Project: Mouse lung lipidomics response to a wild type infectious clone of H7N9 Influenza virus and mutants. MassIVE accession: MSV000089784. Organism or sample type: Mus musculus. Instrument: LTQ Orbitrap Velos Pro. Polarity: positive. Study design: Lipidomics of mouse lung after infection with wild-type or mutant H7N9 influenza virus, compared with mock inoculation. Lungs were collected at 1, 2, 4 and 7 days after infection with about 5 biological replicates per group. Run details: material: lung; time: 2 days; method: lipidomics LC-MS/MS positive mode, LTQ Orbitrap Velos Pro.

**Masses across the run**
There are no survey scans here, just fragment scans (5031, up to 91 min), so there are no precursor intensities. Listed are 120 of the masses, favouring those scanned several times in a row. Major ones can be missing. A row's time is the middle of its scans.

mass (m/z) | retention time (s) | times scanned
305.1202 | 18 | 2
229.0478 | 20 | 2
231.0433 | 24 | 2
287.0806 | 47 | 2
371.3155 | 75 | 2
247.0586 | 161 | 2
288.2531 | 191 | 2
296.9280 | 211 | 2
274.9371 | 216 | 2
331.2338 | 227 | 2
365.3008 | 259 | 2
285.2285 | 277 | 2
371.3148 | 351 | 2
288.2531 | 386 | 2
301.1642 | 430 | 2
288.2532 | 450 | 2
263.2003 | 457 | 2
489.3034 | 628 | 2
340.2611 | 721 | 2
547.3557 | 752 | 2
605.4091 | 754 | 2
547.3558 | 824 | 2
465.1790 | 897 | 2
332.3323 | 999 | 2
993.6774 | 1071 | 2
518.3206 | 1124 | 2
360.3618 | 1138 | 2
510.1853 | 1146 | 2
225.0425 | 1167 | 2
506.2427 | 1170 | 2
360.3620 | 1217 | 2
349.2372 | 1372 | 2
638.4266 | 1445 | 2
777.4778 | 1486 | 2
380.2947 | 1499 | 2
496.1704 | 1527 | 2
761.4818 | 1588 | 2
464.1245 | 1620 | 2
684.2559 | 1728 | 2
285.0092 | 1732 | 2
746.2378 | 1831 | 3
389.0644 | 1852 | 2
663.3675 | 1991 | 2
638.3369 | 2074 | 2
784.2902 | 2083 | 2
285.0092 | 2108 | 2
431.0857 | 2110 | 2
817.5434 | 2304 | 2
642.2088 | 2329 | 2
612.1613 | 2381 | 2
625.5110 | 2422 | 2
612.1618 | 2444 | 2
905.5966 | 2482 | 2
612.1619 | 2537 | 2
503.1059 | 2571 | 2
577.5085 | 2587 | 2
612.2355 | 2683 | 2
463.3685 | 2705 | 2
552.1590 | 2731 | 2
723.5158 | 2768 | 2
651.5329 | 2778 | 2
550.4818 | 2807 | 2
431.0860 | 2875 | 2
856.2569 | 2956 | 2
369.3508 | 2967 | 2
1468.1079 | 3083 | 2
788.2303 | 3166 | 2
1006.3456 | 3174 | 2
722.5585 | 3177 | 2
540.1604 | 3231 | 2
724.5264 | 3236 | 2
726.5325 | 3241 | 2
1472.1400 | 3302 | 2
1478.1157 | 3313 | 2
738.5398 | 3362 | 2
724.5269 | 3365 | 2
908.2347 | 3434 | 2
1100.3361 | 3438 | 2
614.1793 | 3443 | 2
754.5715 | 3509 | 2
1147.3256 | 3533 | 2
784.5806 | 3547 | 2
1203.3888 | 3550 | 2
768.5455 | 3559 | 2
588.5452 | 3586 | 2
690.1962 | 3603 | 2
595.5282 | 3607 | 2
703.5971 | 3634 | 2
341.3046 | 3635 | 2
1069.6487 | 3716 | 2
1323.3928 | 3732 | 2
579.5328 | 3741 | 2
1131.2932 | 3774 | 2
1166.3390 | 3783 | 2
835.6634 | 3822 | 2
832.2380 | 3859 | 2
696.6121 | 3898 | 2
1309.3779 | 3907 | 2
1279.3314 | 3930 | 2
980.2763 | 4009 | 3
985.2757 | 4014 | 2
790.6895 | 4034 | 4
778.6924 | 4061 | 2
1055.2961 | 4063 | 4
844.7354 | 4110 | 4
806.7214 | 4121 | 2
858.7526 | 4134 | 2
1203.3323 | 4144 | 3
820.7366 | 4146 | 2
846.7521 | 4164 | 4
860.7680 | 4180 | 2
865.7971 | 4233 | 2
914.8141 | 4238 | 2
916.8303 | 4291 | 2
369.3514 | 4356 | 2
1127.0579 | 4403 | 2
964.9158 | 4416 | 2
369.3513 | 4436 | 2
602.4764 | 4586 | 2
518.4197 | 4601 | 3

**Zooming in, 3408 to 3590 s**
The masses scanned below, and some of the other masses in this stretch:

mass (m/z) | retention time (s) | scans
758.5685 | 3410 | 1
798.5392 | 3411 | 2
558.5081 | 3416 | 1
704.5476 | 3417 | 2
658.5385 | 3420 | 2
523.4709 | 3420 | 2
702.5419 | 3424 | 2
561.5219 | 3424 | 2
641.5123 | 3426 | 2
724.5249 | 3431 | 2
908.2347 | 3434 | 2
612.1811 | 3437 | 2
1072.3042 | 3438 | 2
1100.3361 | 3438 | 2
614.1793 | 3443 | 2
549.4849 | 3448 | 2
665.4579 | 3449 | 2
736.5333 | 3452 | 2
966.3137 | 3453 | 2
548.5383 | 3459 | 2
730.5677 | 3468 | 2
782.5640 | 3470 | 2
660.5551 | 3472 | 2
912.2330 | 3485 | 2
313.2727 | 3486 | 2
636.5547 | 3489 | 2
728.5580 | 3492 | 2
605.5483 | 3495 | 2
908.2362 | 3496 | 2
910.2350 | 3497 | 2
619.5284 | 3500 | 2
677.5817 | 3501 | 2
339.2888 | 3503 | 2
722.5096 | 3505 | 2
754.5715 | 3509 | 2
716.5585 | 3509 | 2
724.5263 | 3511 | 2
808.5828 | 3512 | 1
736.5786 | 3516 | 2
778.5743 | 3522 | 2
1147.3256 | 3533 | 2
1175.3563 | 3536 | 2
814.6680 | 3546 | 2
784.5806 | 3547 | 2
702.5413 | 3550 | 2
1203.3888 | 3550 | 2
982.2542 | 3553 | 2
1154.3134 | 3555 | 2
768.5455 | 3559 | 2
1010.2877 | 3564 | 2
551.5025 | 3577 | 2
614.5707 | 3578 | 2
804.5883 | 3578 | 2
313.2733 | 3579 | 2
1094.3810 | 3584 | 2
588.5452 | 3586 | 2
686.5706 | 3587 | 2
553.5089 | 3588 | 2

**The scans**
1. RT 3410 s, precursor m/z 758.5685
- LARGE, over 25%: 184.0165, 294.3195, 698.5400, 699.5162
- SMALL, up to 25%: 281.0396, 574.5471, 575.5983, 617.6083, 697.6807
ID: Ion formula probably C42H81NO8P+. This scan alone may not settle the call.

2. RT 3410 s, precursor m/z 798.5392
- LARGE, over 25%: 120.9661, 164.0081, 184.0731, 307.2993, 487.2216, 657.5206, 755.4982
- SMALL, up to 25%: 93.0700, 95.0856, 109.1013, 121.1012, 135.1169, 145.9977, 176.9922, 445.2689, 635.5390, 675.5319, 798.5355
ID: Ion formula C45H78NNaO7P+; adduct and structure open. Class: Glycerophospholipids.

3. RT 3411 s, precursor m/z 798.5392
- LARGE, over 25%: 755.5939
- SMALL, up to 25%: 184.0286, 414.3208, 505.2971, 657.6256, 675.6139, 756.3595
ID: Ion formula C45H78NNaO7P+; adduct and structure open. This scan alone may not settle the call. Some main peaks are unassigned, so the spectrum may be mixed.

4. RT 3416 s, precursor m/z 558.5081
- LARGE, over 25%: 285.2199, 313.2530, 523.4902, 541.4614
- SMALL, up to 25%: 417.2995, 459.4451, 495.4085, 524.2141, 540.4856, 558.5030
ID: Ion formula probably C33H68NO5+. This scan alone may not settle the call. Some main peaks are unassigned, so the spectrum may be mixed.

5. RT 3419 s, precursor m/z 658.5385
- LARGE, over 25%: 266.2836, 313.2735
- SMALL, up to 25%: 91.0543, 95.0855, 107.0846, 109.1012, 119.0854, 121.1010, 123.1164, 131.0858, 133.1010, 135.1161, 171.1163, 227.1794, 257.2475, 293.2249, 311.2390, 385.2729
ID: Ion formula C41H72NO5+; adduct and structure open.

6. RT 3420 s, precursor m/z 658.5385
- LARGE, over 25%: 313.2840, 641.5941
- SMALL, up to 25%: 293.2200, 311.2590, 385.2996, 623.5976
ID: Ion formula C41H72NO5+; adduct and structure open. This scan alone may not settle the call. Some main peaks are unassigned, so the spectrum may be mixed.

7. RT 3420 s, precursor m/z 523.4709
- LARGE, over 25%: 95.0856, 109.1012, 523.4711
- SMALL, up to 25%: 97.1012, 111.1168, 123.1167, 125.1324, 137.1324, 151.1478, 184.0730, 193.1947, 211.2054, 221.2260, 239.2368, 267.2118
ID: Ion formula C33H63O4+; adduct and structure open. Class: Glycerolipids.

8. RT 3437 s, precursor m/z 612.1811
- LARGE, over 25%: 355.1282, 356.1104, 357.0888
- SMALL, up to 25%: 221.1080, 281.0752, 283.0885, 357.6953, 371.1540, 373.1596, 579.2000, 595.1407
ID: Tentative formulas, best first: C29H30N3O12+, score 0.10.

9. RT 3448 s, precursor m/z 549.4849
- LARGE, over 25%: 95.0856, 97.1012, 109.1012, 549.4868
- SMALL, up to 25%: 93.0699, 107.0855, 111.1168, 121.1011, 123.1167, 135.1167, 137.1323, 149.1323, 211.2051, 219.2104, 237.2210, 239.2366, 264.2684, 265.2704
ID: C35H65O4+; most likely C35H66O5 as [M+H-H2O]+. No structure assigned.

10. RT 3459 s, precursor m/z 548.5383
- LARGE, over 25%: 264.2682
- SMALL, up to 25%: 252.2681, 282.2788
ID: [M+H-H2O]+ of Cer 18:1;O2/18:0, C36H71NO3 (rule-based lipid annotation). Double-bond positions are not determined.

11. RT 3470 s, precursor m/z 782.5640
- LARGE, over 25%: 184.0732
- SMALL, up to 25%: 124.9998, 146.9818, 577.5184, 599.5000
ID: Ion formula C42H82NNaO8P+; adduct and structure open. Class: Glycerophospholipids.

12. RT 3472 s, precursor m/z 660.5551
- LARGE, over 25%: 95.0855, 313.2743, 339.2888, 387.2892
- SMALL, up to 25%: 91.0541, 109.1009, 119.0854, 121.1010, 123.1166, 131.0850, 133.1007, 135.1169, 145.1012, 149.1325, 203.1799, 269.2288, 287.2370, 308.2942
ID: Ion formula C41H74NO5+; adduct and structure open.

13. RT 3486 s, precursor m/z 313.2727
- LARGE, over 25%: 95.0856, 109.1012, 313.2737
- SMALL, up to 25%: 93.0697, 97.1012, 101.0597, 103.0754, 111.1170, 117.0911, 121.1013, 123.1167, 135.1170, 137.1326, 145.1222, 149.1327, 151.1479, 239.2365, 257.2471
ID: Ion formula C19H37O3+; adduct and structure open. Class: Glycerolipids.

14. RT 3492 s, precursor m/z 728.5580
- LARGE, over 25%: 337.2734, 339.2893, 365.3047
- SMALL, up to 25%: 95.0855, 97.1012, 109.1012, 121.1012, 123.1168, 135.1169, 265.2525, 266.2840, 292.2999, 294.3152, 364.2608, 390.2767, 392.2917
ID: C41H79NO7P+; most likely C41H78NO7P as [M+H]+. No structure assigned. Class: Glycerophospholipids.

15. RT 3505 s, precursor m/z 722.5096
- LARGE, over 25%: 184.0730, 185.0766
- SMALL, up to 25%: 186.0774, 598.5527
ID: Ion formula C41H73NO7P+; adduct and structure open.

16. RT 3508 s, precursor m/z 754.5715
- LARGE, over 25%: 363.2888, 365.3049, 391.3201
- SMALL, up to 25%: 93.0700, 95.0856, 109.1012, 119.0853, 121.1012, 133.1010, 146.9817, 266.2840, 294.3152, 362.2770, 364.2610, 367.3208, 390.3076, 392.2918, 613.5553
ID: [M+H]+ of PE O-38:4, C43H80NO7P.

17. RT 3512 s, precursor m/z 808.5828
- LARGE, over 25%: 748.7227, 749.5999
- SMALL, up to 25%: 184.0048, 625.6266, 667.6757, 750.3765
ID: Ion formula probably C46H83NO8P+.

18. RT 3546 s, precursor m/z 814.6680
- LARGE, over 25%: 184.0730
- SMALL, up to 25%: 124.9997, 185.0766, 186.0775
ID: The ion is best explained as C47H93NO7P+.

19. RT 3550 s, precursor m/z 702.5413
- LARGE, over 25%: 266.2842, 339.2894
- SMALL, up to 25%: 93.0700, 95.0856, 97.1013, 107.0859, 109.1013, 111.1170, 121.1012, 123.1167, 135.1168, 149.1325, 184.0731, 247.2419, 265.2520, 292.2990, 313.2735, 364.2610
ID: C39H77NO7P+; most likely C39H76NO7P as [M+H]+. No structure assigned. Class: Glycerophospholipids.

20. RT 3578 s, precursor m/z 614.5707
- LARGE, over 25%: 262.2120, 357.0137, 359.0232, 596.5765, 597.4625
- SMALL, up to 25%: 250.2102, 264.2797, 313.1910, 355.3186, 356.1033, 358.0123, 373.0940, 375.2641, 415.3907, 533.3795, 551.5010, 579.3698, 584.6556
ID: Ion formula probably C37H76NO5+. Some main peaks are unassigned, so the spectrum may be mixed.

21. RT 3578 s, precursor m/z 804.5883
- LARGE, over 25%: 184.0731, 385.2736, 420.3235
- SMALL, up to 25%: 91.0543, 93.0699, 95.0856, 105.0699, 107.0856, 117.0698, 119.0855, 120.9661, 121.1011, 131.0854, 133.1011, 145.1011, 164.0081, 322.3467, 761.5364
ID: Ion formula C47H83NO7P+; adduct and structure open. Class: Glycerophospholipids.

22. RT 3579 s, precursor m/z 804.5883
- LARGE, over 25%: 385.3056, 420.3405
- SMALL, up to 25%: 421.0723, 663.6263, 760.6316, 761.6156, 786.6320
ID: Ion formula C47H83NO7P+; adduct and structure open. Class: Glycerophospholipids. This scan alone may not settle the call.

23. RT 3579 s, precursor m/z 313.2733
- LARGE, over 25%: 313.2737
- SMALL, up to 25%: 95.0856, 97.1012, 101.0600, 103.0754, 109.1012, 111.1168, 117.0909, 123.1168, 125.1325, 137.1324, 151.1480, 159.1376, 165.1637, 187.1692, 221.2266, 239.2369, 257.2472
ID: Ion formula C19H37O3+; adduct and structure open.

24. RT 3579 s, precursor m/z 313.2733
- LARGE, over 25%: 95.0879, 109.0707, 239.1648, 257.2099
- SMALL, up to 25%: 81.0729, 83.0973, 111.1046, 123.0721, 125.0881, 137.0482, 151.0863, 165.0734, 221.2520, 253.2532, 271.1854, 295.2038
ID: Ion formula probably C19H37O3+. Some main peaks are unassigned, so the spectrum may be mixed.

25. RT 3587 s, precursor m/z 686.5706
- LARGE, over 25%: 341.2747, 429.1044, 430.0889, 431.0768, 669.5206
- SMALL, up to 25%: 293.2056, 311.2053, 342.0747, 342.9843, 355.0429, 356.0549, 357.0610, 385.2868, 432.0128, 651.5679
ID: Ion formula probably C43H76NO5+. This scan alone may not settle the call. Some main peaks are unassigned, so the spectrum may be mixed.

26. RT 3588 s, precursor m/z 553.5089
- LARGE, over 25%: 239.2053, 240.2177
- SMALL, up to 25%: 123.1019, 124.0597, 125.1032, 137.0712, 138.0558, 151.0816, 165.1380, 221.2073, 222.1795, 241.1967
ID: Low-mass fragments fit 165.1380 C10H17N2+, 137.0712 C7H9N2O+.

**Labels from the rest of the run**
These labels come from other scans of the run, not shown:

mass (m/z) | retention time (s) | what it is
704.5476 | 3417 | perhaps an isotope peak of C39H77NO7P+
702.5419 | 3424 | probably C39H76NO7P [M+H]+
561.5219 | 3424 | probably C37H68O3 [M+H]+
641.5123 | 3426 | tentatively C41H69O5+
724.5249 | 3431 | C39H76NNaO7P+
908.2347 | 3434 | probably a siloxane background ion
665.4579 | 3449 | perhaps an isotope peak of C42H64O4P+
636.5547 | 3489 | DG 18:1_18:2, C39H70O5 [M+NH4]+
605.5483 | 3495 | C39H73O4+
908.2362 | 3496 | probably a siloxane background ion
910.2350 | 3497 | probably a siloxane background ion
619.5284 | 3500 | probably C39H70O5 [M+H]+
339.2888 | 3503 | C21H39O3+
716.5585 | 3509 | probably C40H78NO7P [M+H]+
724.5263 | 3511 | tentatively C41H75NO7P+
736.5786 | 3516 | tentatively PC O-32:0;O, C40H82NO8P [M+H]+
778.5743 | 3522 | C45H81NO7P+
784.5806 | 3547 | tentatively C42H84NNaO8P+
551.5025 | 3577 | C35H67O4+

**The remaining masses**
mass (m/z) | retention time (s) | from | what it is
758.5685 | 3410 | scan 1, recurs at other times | tentatively C42H81NO8P+ (perhaps background, or a peak's tail)
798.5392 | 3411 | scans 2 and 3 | C45H78NNaO7P+
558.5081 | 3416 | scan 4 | tentatively C33H68NO5+ (the spectrum may be mixed)
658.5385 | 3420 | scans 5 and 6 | C41H72NO5+
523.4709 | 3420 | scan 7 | C33H63O4+
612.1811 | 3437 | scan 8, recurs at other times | no label (perhaps background, or a peak's tail)
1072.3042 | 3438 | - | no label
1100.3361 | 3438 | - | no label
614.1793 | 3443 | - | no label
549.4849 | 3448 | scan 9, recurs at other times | probably C35H66O5 [M+H-H2O]+ (perhaps background, or a peak's tail)
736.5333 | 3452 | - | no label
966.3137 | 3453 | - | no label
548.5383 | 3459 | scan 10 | Cer 18:1;O2/18:0, C36H71NO3 [M+H-H2O]+
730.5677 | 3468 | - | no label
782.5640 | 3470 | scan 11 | C42H82NNaO8P+
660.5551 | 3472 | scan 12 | C41H74NO5+
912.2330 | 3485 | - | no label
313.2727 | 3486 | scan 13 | C19H37O3+
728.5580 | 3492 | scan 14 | probably C41H78NO7P [M+H]+
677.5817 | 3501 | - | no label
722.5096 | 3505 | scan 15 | C41H73NO7P+
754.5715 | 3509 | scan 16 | PE O-38:4, C43H80NO7P [M+H]+
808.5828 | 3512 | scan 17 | tentatively C46H83NO8P+
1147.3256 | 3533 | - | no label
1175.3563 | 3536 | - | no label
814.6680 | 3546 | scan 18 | C47H93NO7P+
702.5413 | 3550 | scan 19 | probably C39H76NO7P [M+H]+
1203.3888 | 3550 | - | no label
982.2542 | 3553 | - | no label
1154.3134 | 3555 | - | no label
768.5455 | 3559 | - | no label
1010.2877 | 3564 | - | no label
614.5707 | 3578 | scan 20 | tentatively C37H76NO5+ (the spectrum may be mixed)
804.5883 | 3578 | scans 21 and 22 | C47H83NO7P+
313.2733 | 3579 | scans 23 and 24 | C19H37O3+
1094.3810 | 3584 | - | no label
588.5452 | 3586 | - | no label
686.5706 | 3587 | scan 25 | tentatively C43H76NO5+ (the spectrum may be mixed)
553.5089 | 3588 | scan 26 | no label